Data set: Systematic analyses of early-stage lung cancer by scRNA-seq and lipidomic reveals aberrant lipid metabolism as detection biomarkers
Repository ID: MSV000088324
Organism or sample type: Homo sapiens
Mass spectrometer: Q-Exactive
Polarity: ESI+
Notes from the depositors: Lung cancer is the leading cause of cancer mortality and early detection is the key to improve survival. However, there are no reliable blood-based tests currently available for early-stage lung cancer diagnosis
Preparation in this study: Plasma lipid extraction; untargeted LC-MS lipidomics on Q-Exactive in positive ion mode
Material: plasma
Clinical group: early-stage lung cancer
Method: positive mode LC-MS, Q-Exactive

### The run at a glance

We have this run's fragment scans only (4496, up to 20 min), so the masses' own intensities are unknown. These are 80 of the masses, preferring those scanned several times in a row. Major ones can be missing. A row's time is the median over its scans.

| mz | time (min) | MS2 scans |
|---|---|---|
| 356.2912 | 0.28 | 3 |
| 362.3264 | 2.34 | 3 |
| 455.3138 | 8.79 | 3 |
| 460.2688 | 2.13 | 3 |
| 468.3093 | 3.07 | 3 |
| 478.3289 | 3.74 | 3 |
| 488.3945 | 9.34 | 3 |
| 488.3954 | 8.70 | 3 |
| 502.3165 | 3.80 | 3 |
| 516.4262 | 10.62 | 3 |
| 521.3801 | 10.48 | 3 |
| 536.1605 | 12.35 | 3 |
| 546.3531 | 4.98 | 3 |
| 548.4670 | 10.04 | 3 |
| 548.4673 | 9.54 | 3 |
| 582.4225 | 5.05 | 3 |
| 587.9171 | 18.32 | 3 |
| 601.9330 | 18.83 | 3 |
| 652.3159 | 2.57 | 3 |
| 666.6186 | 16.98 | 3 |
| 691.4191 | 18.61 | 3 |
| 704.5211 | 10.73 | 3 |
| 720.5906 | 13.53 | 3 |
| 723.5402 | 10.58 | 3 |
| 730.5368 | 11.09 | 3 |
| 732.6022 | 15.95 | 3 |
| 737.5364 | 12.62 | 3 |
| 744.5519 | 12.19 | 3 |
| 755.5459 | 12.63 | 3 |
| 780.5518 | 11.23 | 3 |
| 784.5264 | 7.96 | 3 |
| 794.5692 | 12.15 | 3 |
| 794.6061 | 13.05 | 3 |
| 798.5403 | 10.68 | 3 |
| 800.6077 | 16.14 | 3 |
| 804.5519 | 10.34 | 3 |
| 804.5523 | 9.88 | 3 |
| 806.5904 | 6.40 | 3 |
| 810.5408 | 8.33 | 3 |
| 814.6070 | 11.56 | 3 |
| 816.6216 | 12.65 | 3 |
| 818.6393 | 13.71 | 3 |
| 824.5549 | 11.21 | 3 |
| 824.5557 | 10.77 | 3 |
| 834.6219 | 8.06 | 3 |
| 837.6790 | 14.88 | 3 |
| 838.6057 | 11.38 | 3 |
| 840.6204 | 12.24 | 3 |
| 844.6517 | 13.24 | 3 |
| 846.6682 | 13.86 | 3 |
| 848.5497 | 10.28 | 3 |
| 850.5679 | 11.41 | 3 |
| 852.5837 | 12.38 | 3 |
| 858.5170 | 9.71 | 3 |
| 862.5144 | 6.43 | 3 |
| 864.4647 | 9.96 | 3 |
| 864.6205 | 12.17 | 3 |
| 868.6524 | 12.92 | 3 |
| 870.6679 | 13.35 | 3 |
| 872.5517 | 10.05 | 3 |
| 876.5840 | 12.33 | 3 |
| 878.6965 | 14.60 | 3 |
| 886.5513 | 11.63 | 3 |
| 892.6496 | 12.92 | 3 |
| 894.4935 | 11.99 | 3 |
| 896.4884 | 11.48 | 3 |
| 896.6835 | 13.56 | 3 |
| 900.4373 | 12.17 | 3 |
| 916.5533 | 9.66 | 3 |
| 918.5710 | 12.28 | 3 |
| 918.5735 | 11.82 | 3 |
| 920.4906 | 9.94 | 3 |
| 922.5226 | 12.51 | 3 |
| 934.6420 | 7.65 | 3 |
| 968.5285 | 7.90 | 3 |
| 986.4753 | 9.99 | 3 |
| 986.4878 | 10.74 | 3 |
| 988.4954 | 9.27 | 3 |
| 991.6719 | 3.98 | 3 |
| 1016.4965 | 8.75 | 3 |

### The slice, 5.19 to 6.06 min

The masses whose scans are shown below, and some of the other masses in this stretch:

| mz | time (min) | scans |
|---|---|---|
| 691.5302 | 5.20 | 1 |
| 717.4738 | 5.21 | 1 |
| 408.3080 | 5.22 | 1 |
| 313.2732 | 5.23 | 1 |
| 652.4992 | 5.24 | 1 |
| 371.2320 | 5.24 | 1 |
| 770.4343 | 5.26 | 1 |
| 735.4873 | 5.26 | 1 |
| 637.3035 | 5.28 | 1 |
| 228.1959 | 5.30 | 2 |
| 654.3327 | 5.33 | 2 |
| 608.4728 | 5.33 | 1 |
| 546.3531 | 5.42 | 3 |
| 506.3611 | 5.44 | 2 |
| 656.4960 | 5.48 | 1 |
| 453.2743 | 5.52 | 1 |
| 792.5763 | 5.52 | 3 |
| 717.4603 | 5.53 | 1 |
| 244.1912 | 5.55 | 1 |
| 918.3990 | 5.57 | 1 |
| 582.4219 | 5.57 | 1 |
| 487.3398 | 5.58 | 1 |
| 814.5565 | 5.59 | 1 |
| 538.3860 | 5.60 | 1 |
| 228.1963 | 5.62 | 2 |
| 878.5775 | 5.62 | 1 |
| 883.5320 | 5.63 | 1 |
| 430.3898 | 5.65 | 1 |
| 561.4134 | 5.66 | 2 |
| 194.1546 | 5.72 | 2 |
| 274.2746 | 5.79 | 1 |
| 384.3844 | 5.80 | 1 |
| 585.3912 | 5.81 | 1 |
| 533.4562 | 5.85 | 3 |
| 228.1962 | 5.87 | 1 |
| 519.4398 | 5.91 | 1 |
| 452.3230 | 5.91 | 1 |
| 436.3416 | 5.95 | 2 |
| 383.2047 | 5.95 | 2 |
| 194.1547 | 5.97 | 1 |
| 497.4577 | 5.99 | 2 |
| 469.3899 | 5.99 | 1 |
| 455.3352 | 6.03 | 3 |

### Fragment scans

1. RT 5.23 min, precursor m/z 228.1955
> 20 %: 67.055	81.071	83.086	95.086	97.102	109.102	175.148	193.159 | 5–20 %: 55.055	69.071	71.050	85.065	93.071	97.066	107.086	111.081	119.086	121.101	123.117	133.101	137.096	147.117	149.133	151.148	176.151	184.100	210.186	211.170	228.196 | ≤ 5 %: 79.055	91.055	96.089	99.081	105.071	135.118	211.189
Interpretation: Ion formula C13H26NO2+; adduct and structure open. Class: Fatty Acyls.
Assigned peaks: 55.055 C4H7+ (loss of C9H19NO2); 67.055 C5H7+ (loss of C8H19NO2); 69.071 C5H9+ (loss of C8H17NO2); 71.050 C4H7O+ (loss of C9H19NO); 79.055 C6H7+; 81.071 C6H9+ (loss of C7H17NO2); 83.086 C6H11+ (loss of C7H15NO2); 85.065 C5H9O+ (loss of C8H17NO); 91.055 C7H7+; 93.071 C7H9+; 95.086 C7H11+ (loss of C6H15NO2); 97.066 C6H9O+ (loss of C7H17NO); 97.102 C7H13+ (loss of C6H13NO2); 99.081 C6H11O+ (loss of C7H15NO); 105.071 C8H9+; 107.086 C8H11+; 109.102 C8H13+ (loss of C5H13NO2); 111.081 C7H11O+ (loss of C6H15NO); 119.086 C9H11+; 121.101 C9H13+; 123.117 C9H15+ (loss of C4H11NO2); 133.101 C10H13+; 147.117 C11H15+; 149.133 C11H17+; 151.148 C11H19+ (loss of C2H7NO2); 175.148 C13H19+ (loss of 2 H2O + NH3); 193.159 C13H21O+ (loss of H2O + NH3); 210.186 C13H24NO+ (loss of H2O); 211.170 C13H23O2+ (loss of NH3); 228.196 C13H26NO2+ precursor

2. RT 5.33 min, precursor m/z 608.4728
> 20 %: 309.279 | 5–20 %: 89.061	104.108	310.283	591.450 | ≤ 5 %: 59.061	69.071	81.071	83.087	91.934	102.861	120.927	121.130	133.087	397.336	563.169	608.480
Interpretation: Likely formula C32H62O9 ([M+NH4]+, ion C32H66NO9+).
Assigned peaks: 69.071 C5H9+; 309.279 C20H37O2+; 591.450 C32H63O9+ (loss of NH3); 608.480 C32H66NO9+ precursor
Possible structures for C32H62O9 [M+NH4]+ (probability): CCCCCCCCC=CCCCCCCCC(=O)OCCOCCOCCOCCOCCOCCOCCO (in silico), p=0.13; none of these, p=0.87

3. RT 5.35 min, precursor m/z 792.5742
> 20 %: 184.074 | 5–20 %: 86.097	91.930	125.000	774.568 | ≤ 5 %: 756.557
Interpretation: [M+H]+ of PC 34:1;O2, C42H82NO10P.
Assigned peaks: 86.097 C5H12N+; 125.000 C2H6O4P+; 184.074 C5H15NO4P+; 756.557 C42H79NO8P+ (loss of 2 H2O); 774.568 C42H81NO9P+ (loss of H2O)

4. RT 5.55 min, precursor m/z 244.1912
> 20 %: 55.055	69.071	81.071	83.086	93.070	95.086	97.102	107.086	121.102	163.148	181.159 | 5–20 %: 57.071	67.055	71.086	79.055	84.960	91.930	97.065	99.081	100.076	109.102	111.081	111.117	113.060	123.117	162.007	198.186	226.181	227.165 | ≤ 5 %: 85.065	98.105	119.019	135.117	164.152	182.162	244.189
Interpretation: Likely formula C13H25NO3 ([M+H]+, ion C13H26NO3+).
Assigned peaks: 55.055 C4H7+ (loss of C9H19NO3); 57.071 C4H9+ (loss of C9H17NO3); 67.055 C5H7+ (loss of C8H19NO3); 69.071 C5H9+ (loss of C8H17NO3); 71.086 C5H11+ (loss of C8H15NO3); 79.055 C6H7+; 81.071 C6H9+ (loss of C7H17NO3); 83.086 C6H11+ (loss of C7H15NO3); 85.065 C5H9O+ (loss of C8H17NO2); 93.070 C7H9+; 95.086 C7H11+ (loss of C6H15NO3); 97.065 C6H9O+ (loss of C7H17NO2); 97.102 C7H13+ (loss of C6H13NO3); 99.081 C6H11O+ (loss of C7H15NO2); 100.076 C5H10NO+ (loss of C8H16O2); 107.086 C8H11+; 109.102 C8H13+ (loss of C5H13NO3); 111.081 C7H11O+ (loss of C6H15NO2); 111.117 C8H15+ (loss of C5H11NO3); 113.060 C6H9O2+ (loss of C7H17NO); 121.102 C9H13+; 123.117 C9H15+ (loss of C4H11NO3); 135.117 C10H15+; 163.148 C12H19+; 181.159 C12H21O+ (loss of CH5NO2); 198.186 C12H24NO+ (loss of CH2O2); 226.181 C13H24NO2+ (loss of H2O); 227.165 C13H23O3+ (loss of NH3); 244.189 C13H26NO3+ precursor
Possible structures for C13H25NO3 [M+H]+ (probability): 13-amino-13-oxotridecanoic acid, NC(=O)CCCCCCCCCCCC(=O)O (in silico), p=0.13; none of these, p=0.87

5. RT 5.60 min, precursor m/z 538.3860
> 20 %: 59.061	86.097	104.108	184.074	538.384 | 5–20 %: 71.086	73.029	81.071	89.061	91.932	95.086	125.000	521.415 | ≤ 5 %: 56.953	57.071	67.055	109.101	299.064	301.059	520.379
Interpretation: LPC 19:0, C27H56NO7P, [M+H]+; lysophosphatidylcholine by its class-specific fragments.
Assigned peaks: 67.055 C5H7+; 71.086 C5H11+; 73.029 C3H5O2+; 81.071 C6H9+; 86.097 C5H12N+; 95.086 C7H11+; 104.108 C5H14NO+; 125.000 C2H6O4P+; 184.074 C5H15NO4P+; 520.379 C27H55NO6P+ (loss of H2O); 538.384 C27H57NO7P+ precursor

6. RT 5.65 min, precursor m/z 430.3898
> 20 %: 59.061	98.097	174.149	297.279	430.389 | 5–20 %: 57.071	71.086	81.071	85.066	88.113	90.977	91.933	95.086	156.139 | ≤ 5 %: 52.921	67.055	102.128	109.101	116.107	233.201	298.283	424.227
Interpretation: Likely formula C25H51NO4 ([M+H]+, ion C25H52NO4+). Class: Fatty Acyls.
Assigned peaks: 57.071 C4H9+; 67.055 C5H7+; 71.086 C5H11+; 81.071 C6H9+; 85.066 C5H9O+; 88.113 C5H14N+; 95.086 C7H11+; 98.097 C6H12N+; 102.128 C6H16N+; 109.101 C8H13+; 116.107 C6H14NO+; 156.139 C9H18NO+; 174.149 C9H20NO2+; 297.279 C19H37O2+ (loss of C6H15NO2); 430.389 C25H52NO4+ precursor
Possible structures for C25H51NO4 [M+H]+ (probability): CCCCCCCCCCCCCCCC(=O)OC(C)CN(CC(C)O)CC(C)O (in silico), p=0.19; none of these, p=0.81

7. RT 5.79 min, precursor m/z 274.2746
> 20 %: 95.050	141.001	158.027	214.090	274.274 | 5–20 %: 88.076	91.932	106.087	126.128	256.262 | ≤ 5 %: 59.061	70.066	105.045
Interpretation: Ion formula C16H36NO2+; adduct and structure open.

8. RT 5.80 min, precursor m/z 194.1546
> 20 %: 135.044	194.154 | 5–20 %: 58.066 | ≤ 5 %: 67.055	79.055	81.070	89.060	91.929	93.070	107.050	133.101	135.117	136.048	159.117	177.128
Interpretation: Likely formula C12H19NO ([M+H]+, ion C12H20NO+).

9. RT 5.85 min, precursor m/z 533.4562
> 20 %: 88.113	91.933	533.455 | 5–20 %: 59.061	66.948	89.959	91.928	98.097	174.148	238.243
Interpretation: Ion formula probably C32H62NaO4+. This ion alone may not settle the call.

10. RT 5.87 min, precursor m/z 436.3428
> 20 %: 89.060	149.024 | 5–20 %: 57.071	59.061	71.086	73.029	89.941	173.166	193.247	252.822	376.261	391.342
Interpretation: Likely formula C26H42O4 ([M+NH4]+, ion C26H46NO4+).
Assigned peaks: 57.071 C4H9+; 71.086 C5H11+; 73.029 C3H5O2+; 149.024 C8H5O3+

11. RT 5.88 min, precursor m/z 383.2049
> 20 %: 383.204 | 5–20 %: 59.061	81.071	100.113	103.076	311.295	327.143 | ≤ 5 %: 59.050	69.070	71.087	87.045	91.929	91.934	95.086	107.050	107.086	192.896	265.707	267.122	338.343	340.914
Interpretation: Likely Tributyl citrate, CCCCOC(=O)CC(O)(CC(=O)OCCCC)C(=O)OCCCC (C18H32O7, [M+Na]+). This ion alone may not settle the call.
Assigned peaks: 59.050 C3H7O+; 69.070 C5H9+; 71.087 C5H11+; 81.071 C6H9+; 87.045 C4H7O2+; 95.086 C7H11+; 103.076 C5H11O2+; 107.050 C7H7O+; 107.086 C8H11+; 267.122 C12H20NaO5+ (loss of C6H12O2); 327.143 C14H24NaO7+ (loss of C4H8); 383.204 C18H32NaO7+ precursor

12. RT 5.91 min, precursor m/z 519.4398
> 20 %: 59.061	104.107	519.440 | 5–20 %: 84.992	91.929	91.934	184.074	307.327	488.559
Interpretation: Small ions: 104.107 C5H14NO+, 59.061 C2H7N2+. Often a marker: 104.107 (choline); isomers are possible.

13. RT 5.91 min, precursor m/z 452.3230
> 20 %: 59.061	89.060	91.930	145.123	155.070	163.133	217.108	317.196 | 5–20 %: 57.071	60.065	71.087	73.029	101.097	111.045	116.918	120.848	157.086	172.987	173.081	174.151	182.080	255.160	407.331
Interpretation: [M+NH4]+ of C22H42O8: Bis[2-(2-butoxyethoxy)ethyl] hexandioate, CCCCOCCOCCOC(=O)CCCCC(=O)OCCOCCOCCCC, or an isomer much like it.
Assigned peaks: 57.071 C4H9+; 71.087 C5H11+; 73.029 C3H5O2+; 89.060 C4H9O2+; 101.097 C6H13O+; 111.045 C6H7O2+; 145.123 C8H17O2+; 155.070 C8H11O3+; 157.086 C8H13O3+; 163.133 C8H19O3+; 173.081 C8H13O4+; 174.151 C9H20NO2+; 217.108 C10H17O5+
Possible structures for C22H42O8 [M+NH4]+ (probability): Bis[2-(2-butoxyethoxy)ethyl] hexandioate, CCCCOCCOCCOC(=O)CCCCC(=O)OCCOCCOCCCC, p=0.35; bis[2-[2-(2-methylpropoxy)ethoxy]ethyl] hexanedioate, CC(C)COCCOCCOC(=O)CCCCC(=O)OCCOCCOCC(C)C, p=0.04; bis[2-(2-butoxyethoxy)ethyl] 2-propylpropanedioate, CCCCOCCOCCOC(=O)C(CCC)C(=O)OCCOCCOCCCC, p=0.04; none of these, p=0.57

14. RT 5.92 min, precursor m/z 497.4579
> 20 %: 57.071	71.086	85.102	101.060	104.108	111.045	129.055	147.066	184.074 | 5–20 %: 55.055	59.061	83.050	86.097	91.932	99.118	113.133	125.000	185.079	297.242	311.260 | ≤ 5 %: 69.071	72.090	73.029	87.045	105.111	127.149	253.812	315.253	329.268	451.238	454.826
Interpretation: Small ions: 113.133 C8H17+, 104.108 C5H14NO+, 99.118 C7H15+, 86.097 C5H12N+, 85.102 C6H13+, 71.086 C5H11+, 59.061 C2H7N2+, 57.071 C4H9+, 55.055 C4H7+. Often a marker: 104.108 (choline); isomers are possible.

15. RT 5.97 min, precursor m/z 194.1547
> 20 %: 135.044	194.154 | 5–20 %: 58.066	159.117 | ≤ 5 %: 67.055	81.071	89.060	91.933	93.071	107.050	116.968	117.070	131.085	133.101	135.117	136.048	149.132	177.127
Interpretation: Likely formula C12H19NO ([M+H]+, ion C12H20NO+).

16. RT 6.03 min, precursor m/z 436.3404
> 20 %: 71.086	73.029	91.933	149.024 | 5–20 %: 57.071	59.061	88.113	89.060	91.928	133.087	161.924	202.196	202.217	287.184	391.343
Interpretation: Ion formula C26H46NO4+; adduct and structure open. Class: Benzene and substituted derivatives.
Assigned peaks: 57.071 C4H9+; 71.086 C5H11+; 73.029 C3H5O2+; 149.024 C8H5O3+; 202.217 C12H28NO+

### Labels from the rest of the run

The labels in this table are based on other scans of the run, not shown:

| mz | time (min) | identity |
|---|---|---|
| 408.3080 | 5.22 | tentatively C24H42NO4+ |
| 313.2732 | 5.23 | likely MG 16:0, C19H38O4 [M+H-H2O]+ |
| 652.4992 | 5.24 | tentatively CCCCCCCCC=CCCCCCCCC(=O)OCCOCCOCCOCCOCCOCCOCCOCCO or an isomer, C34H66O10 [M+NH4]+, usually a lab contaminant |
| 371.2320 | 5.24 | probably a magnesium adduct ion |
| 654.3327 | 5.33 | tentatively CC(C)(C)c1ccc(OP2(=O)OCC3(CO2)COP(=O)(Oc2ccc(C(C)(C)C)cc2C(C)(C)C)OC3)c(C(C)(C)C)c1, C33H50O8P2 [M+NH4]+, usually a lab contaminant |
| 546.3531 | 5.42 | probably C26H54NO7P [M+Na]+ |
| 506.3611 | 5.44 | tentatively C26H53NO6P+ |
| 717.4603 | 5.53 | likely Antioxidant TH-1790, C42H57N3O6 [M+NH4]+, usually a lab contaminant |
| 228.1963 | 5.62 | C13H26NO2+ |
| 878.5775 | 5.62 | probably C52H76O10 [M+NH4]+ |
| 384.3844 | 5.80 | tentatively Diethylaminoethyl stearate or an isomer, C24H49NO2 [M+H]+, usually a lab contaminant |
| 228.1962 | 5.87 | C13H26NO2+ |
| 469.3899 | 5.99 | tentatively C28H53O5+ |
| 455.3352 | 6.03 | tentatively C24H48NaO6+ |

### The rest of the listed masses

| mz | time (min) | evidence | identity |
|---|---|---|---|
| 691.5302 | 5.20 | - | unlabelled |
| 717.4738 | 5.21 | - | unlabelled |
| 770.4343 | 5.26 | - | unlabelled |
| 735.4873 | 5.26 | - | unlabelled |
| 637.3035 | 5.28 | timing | probably [M+H]+ of the molecule that gives 654.3327 (C33H50O8P2), usually a lab contaminant |
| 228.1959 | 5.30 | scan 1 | C13H26NO2+ |
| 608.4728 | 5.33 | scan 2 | probably C32H62O9 [M+NH4]+ |
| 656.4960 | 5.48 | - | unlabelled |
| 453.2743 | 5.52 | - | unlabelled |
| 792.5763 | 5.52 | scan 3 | PC 34:1;O2, C42H82NO10P [M+H]+ |
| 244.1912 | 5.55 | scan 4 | probably C13H25NO3 [M+H]+ |
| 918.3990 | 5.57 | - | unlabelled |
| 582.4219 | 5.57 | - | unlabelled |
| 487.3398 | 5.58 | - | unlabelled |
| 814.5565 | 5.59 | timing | probably [M+Na]+ of the molecule that gives 792.5763 (PC 34:1;O2) |
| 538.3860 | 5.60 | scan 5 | LPC 19:0, C27H56NO7P [M+H]+ |
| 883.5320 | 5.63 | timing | probably [M+Na]+ of the molecule that gives 878.5775 (C52H76O10) |
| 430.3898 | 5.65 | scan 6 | probably C25H51NO4 [M+H]+ |
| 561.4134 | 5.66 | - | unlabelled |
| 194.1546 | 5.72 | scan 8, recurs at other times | probably C12H19NO [M+H]+ (perhaps background, or a peak's tail) |
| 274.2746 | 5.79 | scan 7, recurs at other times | probably C16H36NO2+ (perhaps background, or a peak's tail) |
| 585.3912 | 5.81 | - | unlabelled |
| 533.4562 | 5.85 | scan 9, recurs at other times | tentatively C32H62NaO4+ (perhaps background, or a peak's tail) |
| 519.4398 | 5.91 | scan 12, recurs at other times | unlabelled (perhaps background, or a peak's tail) |
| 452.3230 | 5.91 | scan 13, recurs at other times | Bis[2-(2-butoxyethoxy)ethyl] hexandioate or an isomer, C22H42O8 [M+NH4]+, usually a lab contaminant (perhaps background, or a peak's tail) |
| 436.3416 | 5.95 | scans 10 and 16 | probably C26H42O4 [M+NH4]+ |
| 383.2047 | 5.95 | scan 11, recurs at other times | likely Tributyl citrate, C18H32O7 [M+Na]+, usually a lab contaminant (perhaps background, or a peak's tail) |
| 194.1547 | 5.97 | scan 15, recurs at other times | probably C12H19NO [M+H]+ (perhaps background, or a peak's tail) |
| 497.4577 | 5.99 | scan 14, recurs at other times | unlabelled (perhaps background, or a peak's tail) |

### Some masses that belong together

- At 5.33 min, 2 masses probably come from one molecule, tentatively CC(C)(C)c1ccc(OP2(=O)OCC3(CO2)COP(=O)(Oc2ccc(C(C)(C)C)cc2C(C)(C)C)OC3)c(C(C)(C)C)c1 (C33H50O8P2), usually a lab contaminant: 654.3327 [M+NH4]+ and 637.3035 [M+H]+.
- At 5.52 min, 2 masses probably come from one molecule, PC 34:1;O2 (C42H82NO10P): 792.5763 [M+H]+ and 814.5565 [M+Na]+.
- At 5.62 min, 2 masses probably come from one molecule, C52H76O10: 878.5775 [M+NH4]+ and 883.5320 [M+Na]+.